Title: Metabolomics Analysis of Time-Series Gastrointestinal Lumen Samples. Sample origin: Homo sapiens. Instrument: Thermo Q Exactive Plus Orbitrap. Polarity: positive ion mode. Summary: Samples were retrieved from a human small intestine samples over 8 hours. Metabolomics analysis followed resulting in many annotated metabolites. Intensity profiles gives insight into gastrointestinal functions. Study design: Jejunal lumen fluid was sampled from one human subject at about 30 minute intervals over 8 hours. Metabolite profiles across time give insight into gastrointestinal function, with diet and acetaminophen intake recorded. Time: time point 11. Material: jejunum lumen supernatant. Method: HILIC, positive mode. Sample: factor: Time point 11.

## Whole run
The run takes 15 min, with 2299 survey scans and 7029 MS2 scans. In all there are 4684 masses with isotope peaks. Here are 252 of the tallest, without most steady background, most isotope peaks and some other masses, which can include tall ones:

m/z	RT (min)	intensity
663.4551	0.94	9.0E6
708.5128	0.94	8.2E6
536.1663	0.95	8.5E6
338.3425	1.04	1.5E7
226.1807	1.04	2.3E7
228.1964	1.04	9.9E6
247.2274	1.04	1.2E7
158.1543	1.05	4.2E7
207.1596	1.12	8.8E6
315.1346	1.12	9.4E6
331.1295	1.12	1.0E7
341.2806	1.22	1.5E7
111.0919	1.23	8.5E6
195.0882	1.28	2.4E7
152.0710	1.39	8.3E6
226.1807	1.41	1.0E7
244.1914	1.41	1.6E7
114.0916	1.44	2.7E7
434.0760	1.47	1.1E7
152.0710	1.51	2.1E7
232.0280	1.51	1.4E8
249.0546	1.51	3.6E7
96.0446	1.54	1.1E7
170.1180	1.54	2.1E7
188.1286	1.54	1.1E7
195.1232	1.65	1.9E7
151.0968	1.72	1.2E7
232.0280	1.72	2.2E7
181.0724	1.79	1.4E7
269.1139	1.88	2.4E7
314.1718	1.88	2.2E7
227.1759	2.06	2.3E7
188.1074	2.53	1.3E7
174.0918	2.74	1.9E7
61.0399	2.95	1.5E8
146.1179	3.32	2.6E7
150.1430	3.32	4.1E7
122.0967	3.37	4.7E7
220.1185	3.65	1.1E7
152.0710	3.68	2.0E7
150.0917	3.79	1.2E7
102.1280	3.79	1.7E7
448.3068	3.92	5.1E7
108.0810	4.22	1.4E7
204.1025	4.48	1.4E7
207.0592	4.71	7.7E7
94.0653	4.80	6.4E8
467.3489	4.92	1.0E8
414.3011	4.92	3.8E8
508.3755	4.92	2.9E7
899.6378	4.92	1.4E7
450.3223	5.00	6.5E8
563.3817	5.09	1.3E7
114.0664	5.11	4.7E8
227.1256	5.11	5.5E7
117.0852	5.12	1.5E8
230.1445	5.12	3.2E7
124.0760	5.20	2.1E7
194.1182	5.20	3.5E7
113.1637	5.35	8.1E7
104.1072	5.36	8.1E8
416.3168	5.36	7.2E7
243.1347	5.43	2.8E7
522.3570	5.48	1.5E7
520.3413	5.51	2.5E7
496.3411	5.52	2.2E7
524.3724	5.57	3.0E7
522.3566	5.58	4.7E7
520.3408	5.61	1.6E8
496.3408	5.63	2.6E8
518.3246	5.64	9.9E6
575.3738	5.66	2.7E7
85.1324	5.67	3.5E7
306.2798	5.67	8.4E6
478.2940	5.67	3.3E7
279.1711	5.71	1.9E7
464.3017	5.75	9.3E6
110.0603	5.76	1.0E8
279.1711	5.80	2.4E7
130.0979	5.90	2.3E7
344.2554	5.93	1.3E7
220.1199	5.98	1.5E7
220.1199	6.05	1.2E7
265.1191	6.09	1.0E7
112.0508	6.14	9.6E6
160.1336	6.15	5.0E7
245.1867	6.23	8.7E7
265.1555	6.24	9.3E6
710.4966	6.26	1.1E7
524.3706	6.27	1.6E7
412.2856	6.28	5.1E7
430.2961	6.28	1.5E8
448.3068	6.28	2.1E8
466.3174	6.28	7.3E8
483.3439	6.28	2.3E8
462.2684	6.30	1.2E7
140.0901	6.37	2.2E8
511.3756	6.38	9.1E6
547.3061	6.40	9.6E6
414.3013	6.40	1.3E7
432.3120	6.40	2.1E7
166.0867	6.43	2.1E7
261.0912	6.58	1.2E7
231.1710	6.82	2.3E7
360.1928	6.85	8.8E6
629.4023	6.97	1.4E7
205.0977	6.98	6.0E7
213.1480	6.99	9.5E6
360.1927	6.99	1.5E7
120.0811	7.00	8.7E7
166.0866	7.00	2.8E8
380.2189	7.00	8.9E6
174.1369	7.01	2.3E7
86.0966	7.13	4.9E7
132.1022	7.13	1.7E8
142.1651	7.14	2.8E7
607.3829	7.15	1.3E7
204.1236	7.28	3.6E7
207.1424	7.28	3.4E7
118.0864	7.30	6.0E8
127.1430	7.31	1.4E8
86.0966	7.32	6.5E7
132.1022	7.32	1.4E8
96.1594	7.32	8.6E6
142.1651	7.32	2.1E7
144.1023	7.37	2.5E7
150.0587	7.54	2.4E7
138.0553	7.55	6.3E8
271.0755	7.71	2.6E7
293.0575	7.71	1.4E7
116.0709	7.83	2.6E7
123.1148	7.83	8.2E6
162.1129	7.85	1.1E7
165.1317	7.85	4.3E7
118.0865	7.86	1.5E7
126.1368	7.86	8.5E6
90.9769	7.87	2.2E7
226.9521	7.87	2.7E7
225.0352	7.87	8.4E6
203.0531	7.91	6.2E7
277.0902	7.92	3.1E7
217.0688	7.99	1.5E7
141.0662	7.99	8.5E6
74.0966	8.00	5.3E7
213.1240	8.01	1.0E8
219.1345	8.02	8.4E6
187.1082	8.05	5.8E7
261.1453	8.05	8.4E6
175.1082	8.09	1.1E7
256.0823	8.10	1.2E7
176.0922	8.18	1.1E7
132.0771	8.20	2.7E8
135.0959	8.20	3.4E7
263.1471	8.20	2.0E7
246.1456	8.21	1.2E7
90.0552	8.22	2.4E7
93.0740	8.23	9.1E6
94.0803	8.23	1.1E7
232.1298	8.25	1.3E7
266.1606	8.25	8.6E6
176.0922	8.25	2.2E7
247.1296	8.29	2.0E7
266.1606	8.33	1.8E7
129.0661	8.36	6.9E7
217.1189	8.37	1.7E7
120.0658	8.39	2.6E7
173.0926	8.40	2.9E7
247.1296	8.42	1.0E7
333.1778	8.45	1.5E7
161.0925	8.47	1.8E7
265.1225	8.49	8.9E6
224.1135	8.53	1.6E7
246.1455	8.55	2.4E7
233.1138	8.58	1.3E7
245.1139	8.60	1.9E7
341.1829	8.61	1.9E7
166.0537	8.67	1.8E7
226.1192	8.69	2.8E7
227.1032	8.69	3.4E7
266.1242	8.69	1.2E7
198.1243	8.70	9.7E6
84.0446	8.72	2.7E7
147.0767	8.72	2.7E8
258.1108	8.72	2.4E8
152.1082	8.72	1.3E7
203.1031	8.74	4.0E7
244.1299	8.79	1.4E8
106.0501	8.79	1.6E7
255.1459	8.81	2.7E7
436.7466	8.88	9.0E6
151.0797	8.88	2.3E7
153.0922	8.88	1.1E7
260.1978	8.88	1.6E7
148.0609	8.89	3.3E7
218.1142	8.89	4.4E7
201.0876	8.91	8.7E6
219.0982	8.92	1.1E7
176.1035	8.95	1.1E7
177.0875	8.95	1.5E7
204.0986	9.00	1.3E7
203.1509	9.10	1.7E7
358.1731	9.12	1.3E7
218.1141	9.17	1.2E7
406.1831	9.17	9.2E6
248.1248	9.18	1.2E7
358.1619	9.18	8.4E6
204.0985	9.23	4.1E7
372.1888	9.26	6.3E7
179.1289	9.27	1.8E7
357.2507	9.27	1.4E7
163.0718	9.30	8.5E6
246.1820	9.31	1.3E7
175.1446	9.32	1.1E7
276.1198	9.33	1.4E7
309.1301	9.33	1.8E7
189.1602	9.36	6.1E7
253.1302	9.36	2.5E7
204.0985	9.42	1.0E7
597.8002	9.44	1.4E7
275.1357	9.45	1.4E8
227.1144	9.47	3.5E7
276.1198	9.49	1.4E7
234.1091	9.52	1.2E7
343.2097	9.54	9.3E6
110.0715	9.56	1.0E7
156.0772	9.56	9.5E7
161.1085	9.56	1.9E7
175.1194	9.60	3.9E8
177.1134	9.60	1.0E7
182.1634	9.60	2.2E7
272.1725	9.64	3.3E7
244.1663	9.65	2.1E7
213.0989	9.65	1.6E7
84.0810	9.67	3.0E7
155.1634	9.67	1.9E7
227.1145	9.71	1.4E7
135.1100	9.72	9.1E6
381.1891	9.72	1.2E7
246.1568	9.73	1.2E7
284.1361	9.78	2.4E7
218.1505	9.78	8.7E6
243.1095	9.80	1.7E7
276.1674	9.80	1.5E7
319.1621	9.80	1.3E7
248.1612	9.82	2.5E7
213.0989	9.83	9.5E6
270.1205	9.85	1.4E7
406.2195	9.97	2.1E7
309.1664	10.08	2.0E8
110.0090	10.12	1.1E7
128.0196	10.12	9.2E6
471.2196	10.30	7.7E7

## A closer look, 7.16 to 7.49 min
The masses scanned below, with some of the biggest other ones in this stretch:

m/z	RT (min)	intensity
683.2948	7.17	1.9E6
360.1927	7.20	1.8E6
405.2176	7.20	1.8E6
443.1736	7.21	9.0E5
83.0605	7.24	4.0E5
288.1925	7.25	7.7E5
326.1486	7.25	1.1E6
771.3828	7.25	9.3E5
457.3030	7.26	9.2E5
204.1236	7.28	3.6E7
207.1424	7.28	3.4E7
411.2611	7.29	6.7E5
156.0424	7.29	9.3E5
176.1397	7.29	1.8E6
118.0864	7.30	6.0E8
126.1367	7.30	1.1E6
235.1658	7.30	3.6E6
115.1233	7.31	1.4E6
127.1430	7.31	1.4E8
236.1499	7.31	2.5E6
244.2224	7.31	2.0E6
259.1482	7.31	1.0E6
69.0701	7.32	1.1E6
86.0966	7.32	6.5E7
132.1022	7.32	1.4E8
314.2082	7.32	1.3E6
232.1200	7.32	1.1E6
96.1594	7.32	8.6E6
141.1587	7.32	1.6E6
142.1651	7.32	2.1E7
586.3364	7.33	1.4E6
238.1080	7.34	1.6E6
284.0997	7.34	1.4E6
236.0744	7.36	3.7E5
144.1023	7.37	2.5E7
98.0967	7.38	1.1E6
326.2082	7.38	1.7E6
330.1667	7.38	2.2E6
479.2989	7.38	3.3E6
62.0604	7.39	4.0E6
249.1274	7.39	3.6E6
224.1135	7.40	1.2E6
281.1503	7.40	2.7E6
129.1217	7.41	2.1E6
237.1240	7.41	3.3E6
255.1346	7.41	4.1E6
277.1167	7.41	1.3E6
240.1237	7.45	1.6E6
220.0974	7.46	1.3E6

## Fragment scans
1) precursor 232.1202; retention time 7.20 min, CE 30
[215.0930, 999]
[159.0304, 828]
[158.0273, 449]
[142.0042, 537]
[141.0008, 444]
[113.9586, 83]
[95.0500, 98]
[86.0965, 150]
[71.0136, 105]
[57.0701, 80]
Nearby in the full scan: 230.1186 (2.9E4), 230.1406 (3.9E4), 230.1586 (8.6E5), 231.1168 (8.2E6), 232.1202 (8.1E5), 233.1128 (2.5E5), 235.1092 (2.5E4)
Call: Losses from the precursor: NH3 to 215.0930. Small ions: 86.0965 C5H12N+, 57.0701 C4H9+. Often a marker: 86.0965 (leucine or isoleucine immonium); isomers are possible.

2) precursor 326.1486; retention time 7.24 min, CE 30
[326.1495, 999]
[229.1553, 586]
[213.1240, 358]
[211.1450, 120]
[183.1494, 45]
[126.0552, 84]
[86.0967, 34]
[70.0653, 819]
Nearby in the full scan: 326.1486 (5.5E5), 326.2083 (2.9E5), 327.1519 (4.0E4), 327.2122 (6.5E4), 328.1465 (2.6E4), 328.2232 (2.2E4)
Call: C13H25KN3O4+; most likely C13H25N3O4 as [M+K]+. No structure assigned. Another ion of the same compound would help confirm this.
Peaks:
  70.0653 C4H8N+
  86.0967 C5H12N+
  126.0552 C6H8NO2+
  183.1494 C10H19N2O+
  211.1450 C11H19N2O2+
  213.1240 C10H17N2O3+
  229.1553 C11H21N2O3+ (loss of C2H4KNO)
  326.1495 C13H25KN3O4+ (precursor)

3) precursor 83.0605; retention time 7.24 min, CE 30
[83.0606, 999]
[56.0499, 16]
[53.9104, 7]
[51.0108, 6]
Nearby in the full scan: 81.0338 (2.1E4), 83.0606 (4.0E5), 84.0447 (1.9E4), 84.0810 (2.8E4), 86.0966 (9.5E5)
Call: C4H7N2+; most likely C4H6N2 as [M+H]+. No structure assigned.
Peaks:
  51.0108 C3HN+•
  56.0499 C3H6N+ (loss of HCN)
  83.0606 C4H7N2+ (precursor)
Structure candidates for C4H6N2 [M+H]+, most likely first:
  Fomepizole, Cc1cn[nH]c1 (41%)
  1-Methylimidazole, Cn1ccnc1 (10%)
  N-methylpyrazole, Cn1cccn1 (4%)
  not listed (45%)

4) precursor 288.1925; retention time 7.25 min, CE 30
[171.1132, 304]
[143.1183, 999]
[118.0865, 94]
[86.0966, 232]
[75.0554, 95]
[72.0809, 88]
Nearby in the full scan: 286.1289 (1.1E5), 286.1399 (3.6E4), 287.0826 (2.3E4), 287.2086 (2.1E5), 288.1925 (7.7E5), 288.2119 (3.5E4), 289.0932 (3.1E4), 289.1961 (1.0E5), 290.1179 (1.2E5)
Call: Appears at about the same time as scan 2, and together they fit one molecule, C13H25N3O4, as [M+K]+ there and [M+H]+ here. So this ion is probably C13H26N3O4+.
Peaks:
  72.0809 C4H10N+
  75.0554 C2H7N2O+
  86.0966 C5H12N+
  118.0865 C5H12NO2+
  143.1183 C7H15N2O+
  171.1132 C8H15N2O2+
Structure candidates for C13H25N3O4 [M+H]+, most likely first:
  Gly-Ile-Val, CCC(C)C(NC(=O)CN)C(=O)NC(C(=O)O)C(C)C (23%)
  Gly-Leu-Val, CC(C)CC(NC(=O)CN)C(=O)NC(C(=O)O)C(C)C (7%)
  not listed (70%)

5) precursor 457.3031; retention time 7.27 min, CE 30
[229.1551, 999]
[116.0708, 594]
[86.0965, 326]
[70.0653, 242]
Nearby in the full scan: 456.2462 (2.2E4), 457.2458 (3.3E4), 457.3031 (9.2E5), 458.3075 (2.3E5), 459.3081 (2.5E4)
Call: Ion formula C22H41N4O6+; adduct and structure open. Likely class: Carboxylic acids and derivatives.
Peaks:
  70.0653 C4H8N+
  86.0965 C5H12N+
  116.0708 C5H10NO2+
  229.1551 C11H21N2O3+

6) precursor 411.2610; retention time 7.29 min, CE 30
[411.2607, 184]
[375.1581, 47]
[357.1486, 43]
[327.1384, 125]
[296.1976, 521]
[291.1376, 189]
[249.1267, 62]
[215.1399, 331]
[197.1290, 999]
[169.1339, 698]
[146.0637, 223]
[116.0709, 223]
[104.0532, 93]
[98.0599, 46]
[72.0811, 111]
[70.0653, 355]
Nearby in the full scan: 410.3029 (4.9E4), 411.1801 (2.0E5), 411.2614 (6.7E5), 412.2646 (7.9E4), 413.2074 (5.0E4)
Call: C20H35N4O5+; most likely C20H34N4O5 as [M+H]+. No structure assigned.
Peaks:
  70.0653 C4H8N+
  72.0811 C4H10N+
  98.0599 C5H8NO+
  116.0709 C5H10NO2+
  169.1339 C9H17N2O+
  197.1290 C10H17N2O2+
  215.1399 C10H19N2O3+
  296.1976 C15H26N3O3+
  411.2607 C20H35N4O5+ (precursor)
Structure candidates for C20H34N4O5 [M+H]+, most likely first:
  CC(C)C(N)C(=O)N1CCCC1C(=O)NC(C(=O)N1CCCC1C(=O)O)C(C)C (in silico) (21%)
  Pro-Val-Val-Pro, CC(C)C(NC(=O)C1CCCN1)C(=O)NC(C(=O)N1CCCC1C(=O)O)C(C)C (4%)
  not listed (75%)

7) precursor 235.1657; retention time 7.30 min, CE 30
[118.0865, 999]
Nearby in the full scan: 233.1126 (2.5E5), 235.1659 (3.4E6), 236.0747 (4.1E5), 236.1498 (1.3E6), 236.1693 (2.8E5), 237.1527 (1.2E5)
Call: Ion formula probably C10H23N2O4+.
Peaks:
  118.0865 C5H12NO2+

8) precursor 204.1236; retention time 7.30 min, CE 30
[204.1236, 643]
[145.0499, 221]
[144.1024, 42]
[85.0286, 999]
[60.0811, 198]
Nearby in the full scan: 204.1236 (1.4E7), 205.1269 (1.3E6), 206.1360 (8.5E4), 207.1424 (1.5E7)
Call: Ion formula C9H18NO4+; adduct and structure open. Likely class: Carboxylic acids and derivatives.
Peaks:
  60.0811 C3H10N+
  85.0286 C4H5O2+
  144.1024 C7H14NO2+ (loss of C2H4O2)
  145.0499 C6H9O4+ (loss of C3H9N)
  204.1236 C9H18NO4+ (precursor)

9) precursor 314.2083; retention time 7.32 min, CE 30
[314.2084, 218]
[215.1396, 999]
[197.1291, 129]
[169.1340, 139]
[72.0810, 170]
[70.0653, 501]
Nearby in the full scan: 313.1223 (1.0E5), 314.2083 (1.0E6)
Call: C15H28N3O4+; most likely C15H27N3O4 as [M+H]+. No structure assigned.
Peaks:
  70.0653 C4H8N+
  72.0810 C4H10N+
  169.1340 C9H17N2O+
  197.1291 C10H17N2O2+
  215.1396 C10H19N2O3+ (loss of C5H9NO)
  314.2084 C15H28N3O4+ (precursor)
Structure candidates for C15H27N3O4 [M+H]+, most likely first:
  Val-Pro-Val, CC(C)C(N)C(=O)N1CCCC1C(=O)NC(C(=O)O)C(C)C (22%)
  Pro-Val-Val, CC(C)C(NC(=O)C(NC(=O)C1CCCN1)C(C)C)C(=O)O (8%)
  Val-Val-Pro, CC(C)C(N)C(=O)NC(C(=O)N1CCCC1C(=O)O)C(C)C (6%)
  not listed (64%)

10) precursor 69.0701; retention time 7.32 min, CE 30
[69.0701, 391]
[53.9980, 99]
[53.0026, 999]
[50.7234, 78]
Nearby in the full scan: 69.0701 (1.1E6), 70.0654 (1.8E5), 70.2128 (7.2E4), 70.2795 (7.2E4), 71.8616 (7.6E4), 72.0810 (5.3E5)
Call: Ion formula C5H9+; adduct and structure open. Another ion of the same compound would help confirm this.

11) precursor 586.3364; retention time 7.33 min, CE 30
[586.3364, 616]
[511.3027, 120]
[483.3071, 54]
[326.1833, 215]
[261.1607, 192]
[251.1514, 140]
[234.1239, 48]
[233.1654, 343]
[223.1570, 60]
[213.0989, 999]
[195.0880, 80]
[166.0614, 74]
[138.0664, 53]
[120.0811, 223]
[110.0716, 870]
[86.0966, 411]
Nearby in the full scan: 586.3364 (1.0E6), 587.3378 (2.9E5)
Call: C29H44N7O6+; most likely C29H43N7O6 as [M+H]+. No structure assigned.
Peaks:
  86.0966 C5H12N+
  110.0716 C5H8N3+
  120.0811 C8H10N+
  138.0664 C6H8N3O+
  166.0614 C7H8N3O2+
  195.0880 C8H11N4O2+
  213.0989 C8H13N4O3+
  233.1654 C14H21N2O+
  234.1239 C12H16N3O2+
  251.1514 C12H19N4O2+
  261.1607 C15H21N2O2+
  326.1833 C14H24N5O4+
  511.3027 C27H39N6O4+ (loss of C2H5NO2)
  586.3364 C29H44N7O6+ (precursor)

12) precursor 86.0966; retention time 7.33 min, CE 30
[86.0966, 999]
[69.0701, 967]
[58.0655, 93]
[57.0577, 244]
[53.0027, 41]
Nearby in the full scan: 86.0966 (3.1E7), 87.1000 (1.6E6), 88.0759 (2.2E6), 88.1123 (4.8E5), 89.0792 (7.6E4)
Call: Ion formula C5H12N+; adduct and structure open.
Peaks:
  58.0655 C3H8N+ (loss of C2H4)
  69.0701 C5H9+ (loss of NH3)
  86.0966 C5H12N+ (precursor)

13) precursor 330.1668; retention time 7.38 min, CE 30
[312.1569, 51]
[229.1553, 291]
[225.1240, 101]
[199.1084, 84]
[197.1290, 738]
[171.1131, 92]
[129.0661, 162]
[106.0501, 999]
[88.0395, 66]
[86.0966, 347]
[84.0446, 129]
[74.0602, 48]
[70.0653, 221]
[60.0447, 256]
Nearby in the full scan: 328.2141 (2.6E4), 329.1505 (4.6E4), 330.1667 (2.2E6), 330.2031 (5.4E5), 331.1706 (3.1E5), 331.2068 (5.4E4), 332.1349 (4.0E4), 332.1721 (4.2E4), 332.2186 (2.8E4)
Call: Ion formula C14H24N3O6+; adduct and structure open.
Peaks:
  60.0447 C2H6NO+
  70.0653 C4H8N+
  74.0602 C3H8NO+
  84.0446 C4H6NO+
  86.0966 C5H12N+
  88.0395 C3H6NO2+
  106.0501 C3H8NO3+
  129.0661 C5H9N2O2+
  171.1131 C8H15N2O2+
  197.1290 C10H17N2O2+
  199.1084 C9H15N2O3+
  225.1240 C11H17N2O3+
  229.1553 C11H21N2O3+
  312.1569 C14H22N3O5+ (loss of H2O)

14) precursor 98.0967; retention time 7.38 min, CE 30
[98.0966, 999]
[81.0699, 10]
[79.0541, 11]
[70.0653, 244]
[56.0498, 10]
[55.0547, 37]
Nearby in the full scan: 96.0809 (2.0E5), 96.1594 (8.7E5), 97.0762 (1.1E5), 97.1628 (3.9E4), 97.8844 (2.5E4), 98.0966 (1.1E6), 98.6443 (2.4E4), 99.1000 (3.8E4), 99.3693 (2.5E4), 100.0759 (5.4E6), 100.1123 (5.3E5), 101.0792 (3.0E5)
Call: Ion formula C6H12N+; adduct and structure open.
Peaks:
  55.0547 C4H7+ (loss of C2H5N)
  56.0498 C3H6N+ (loss of C3H6)
  70.0653 C4H8N+ (loss of C2H4)
  81.0699 C6H9+ (loss of NH3)
  98.0966 C6H12N+ (precursor)

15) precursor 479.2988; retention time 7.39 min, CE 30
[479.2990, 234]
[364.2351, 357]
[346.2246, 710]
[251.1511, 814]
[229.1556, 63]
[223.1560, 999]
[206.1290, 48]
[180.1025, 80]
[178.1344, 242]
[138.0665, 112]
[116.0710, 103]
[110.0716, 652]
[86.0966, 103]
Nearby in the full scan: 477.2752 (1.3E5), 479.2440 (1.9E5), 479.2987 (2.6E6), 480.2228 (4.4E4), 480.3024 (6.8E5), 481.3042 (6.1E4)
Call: C23H39N6O5+; most likely C23H38N6O5 as [M+H]+. No structure assigned. Likely class: Polypeptides.
Peaks:
  86.0966 C5H12N+
  110.0716 C5H8N3+
  116.0710 C5H10NO2+
  138.0665 C6H8N3O+
  178.1344 C10H16N3+
  180.1025 C10H14NO2+
  206.1290 C11H16N3O+
  223.1560 C11H19N4O+
  229.1556 C11H21N2O3+
  251.1511 C12H19N4O2+
  346.2246 C18H28N5O2+
  364.2351 C18H30N5O3+
  479.2990 C23H39N6O5+ (precursor)
Structure candidates for C23H38N6O5 [M+H]+, most likely first:
  CC(C)CC(NC(=O)C(N)Cc1cnc[nH]1)C(=O)NC(CC(C)C)C(=O)N1CCCC1C(=O)O (in silico) (8%)
  CC(C)CC(N)C(=O)NC(Cc1cnc[nH]1)C(=O)NC(CC(C)C)C(=O)N1CCCC1C(=O)O (in silico) (5%)
  not listed (87%)

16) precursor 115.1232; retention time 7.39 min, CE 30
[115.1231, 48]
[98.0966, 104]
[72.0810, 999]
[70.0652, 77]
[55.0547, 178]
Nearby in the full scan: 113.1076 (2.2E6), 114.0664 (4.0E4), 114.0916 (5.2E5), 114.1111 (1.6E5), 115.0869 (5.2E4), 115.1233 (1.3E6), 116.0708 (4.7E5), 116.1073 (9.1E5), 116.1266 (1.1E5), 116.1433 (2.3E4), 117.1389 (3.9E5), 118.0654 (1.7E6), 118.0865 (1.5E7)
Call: C6H15N2+; most likely C6H14N2 as [M+H]+. No structure assigned.
Peaks:
  55.0547 C4H7+ (loss of C2H8N2)
  70.0652 C4H8N+ (loss of C2H7N)
  72.0810 C4H10N+ (loss of C2H5N)
  98.0966 C6H12N+ (loss of NH3)
  115.1231 C6H15N2+ (precursor)
Structure candidates for C6H14N2 [M+H]+, most likely first:
  2,4,5-trimethylimidazolidine, CC1NC(C)C(C)N1 (4%)
  2-methyl-1,3-diazepane, CC1NCCCCN1 (4%)
  N'-ethenylbutane-1,4-diamine, C=CNCCCCN (4%)
  2-(aziridin-1-yl)-2-methylpropan-1-amine, CC(C)(CN)N1CC1 (3%)
  not listed (85%)

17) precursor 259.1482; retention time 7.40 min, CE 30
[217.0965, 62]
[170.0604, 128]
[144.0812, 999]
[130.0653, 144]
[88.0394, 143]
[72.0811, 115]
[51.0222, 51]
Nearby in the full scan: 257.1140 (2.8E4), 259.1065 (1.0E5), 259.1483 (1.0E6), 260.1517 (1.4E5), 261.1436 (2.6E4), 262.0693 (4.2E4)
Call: The ion is best explained as C12H23N2O2S+.
Peaks:
  51.0222 C4H3+
  72.0811 C4H10N+
  88.0394 C3H6NO2+
  130.0653 C9H8N+
  144.0812 C10H10N+

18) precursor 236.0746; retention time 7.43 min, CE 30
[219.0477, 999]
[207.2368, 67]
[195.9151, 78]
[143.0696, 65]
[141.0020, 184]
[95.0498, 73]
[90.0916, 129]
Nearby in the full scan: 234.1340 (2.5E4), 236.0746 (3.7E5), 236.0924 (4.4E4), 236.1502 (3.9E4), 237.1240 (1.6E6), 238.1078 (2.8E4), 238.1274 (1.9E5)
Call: Diphenylsulfone, O=S(=O)(c1ccccc1)c1ccccc1; C12H10O2S, [M+NH4]+. No standard was run. Likely class: Benzene and substituted derivatives.
Peaks:
  95.0498 C6H7O+
  219.0477 C12H11O2S+ (loss of NH3)
Structure candidates for C12H10O2S [M+NH4]+, most likely first:
  Diphenylsulfone, O=S(=O)(c1ccccc1)c1ccccc1 (93%)
  not listed (7%)

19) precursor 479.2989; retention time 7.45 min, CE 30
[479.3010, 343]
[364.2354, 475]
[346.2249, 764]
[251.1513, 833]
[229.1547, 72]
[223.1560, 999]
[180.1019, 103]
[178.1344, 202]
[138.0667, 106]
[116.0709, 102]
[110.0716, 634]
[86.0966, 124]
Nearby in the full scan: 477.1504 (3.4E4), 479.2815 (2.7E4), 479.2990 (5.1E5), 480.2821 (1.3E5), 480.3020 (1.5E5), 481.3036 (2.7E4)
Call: C23H39N6O5+; most likely C23H38N6O5 as [M+H]+. No structure assigned. Likely class: Polypeptides.
Peaks:
  86.0966 C5H12N+
  110.0716 C5H8N3+
  116.0709 C5H10NO2+
  138.0667 C6H8N3O+
  178.1344 C10H16N3+
  180.1019 C10H14NO2+
  223.1560 C11H19N4O+
  229.1547 C11H21N2O3+
  251.1513 C12H19N4O2+
  346.2249 C18H28N5O2+
  364.2354 C18H30N5O3+
  479.3010 C23H39N6O5+ (precursor)
Structure candidates for C23H38N6O5 [M+H]+, most likely first:
  CC(C)CC(NC(=O)C(N)Cc1cnc[nH]1)C(=O)NC(CC(C)C)C(=O)N1CCCC1C(=O)O (in silico) (8%)
  CC(C)CC(N)C(=O)NC(Cc1cnc[nH]1)C(=O)NC(CC(C)C)C(=O)N1CCCC1C(=O)O (in silico) (5%)
  not listed (87%)

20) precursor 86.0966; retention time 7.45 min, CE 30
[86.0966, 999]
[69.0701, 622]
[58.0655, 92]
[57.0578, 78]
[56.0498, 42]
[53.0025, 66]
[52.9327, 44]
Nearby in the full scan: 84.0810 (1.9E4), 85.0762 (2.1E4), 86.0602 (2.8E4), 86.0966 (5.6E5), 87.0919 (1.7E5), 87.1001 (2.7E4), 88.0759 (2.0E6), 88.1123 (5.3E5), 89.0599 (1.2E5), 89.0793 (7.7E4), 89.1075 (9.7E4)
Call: Ion formula C5H12N+; adduct and structure open.
Peaks:
  56.0498 C3H6N+ (loss of C2H6)
  58.0655 C3H8N+ (loss of C2H4)
  69.0701 C5H9+ (loss of NH3)
  86.0966 C5H12N+ (precursor)

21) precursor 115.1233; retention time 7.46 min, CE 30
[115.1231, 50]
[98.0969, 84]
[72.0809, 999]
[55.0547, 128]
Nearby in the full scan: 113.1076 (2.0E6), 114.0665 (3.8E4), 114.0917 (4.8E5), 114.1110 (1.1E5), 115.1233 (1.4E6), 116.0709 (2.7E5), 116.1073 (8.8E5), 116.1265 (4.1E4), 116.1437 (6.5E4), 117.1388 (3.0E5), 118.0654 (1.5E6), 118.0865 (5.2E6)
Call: C6H15N2+; most likely C6H14N2 as [M+H]+. No structure assigned.
Peaks:
  55.0547 C4H7+ (loss of C2H8N2)
  72.0809 C4H10N+ (loss of C2H5N)
  98.0969 C6H12N+ (loss of NH3)
  115.1231 C6H15N2+ (precursor)
Structure candidates for C6H14N2 [M+H]+, most likely first:
  2,4,5-trimethylimidazolidine, CC1NC(C)C(C)N1 (4%)
  2-methyl-1,3-diazepane, CC1NCCCCN1 (4%)
  N'-ethenylbutane-1,4-diamine, C=CNCCCCN (4%)
  2-(aziridin-1-yl)-2-methylpropan-1-amine, CC(C)(CN)N1CC1 (3%)
  not listed (85%)

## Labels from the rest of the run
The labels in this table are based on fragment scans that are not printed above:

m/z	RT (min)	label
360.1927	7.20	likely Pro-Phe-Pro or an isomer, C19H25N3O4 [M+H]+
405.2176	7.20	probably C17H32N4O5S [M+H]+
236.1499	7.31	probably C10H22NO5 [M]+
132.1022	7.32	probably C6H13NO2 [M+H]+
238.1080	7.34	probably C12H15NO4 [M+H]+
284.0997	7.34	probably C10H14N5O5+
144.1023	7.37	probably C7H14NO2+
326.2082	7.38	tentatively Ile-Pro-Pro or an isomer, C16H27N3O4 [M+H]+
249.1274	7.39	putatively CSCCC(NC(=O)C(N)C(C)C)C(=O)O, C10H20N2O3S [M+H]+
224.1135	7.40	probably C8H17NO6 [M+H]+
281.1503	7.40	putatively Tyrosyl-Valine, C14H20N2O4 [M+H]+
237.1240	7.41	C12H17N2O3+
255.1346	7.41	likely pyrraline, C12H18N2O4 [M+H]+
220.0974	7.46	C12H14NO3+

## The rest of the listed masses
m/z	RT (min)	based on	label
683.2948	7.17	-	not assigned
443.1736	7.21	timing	probably [M+K]+ of the molecule that gives 405.2176 (C17H32N4O5S)
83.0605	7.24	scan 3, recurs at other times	probably C4H6N2 [M+H]+ (perhaps background, or a peak's tail)
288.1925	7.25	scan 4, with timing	probably [M+H]+ of the molecule that gives 326.1486 (C13H25N3O4)
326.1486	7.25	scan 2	probably C13H25N3O4 [M+K]+
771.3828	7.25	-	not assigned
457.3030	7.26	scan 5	C22H41N4O6+
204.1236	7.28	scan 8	C9H18NO4+
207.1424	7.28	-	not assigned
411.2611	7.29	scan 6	probably C20H34N4O5 [M+H]+
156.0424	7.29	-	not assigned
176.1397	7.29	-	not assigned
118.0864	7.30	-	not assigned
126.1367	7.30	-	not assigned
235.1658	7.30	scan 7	tentatively C10H23N2O4+
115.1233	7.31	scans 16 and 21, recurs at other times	probably C6H14N2 [M+H]+ (perhaps background, or a peak's tail)
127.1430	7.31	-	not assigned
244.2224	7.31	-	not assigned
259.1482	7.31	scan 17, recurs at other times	C12H23N2O2S+ (perhaps background, or a peak's tail)
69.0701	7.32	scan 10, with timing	C5H9+, probably an in-source fragment of the molecule that gives 86.0966 (C5H12N+)
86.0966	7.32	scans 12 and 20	C5H12N+
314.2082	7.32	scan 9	probably C15H27N3O4 [M+H]+
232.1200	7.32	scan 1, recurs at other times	not assigned (perhaps background, or a peak's tail)
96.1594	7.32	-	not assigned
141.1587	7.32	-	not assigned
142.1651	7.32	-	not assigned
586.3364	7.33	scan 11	probably C29H43N7O6 [M+H]+
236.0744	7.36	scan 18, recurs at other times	Diphenylsulfone, C12H10O2S [M+NH4]+, usually a lab contaminant (perhaps background, or a peak's tail)
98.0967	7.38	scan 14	C6H12N+
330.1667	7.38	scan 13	C14H24N3O6+
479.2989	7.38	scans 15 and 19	probably C23H38N6O5 [M+H]+
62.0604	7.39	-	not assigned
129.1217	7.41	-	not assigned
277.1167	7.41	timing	probably [M+Na]+ of the molecule that gives 255.1346 (likely pyrraline)
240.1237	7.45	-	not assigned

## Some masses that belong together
- At 7.20 min, 2 masses probably come from one molecule, C17H32N4O5S: 405.2176 [M+H]+ and 443.1736 [M+K]+.
- At 7.25 min, 2 masses probably come from one molecule, C13H25N3O4: 326.1486 [M+K]+ and 288.1925 [M+H]+.
- At 7.41 min, 2 masses probably come from one molecule, likely pyrraline (C12H18N2O4): 255.1346 [M+H]+ and 277.1167 [M+Na]+.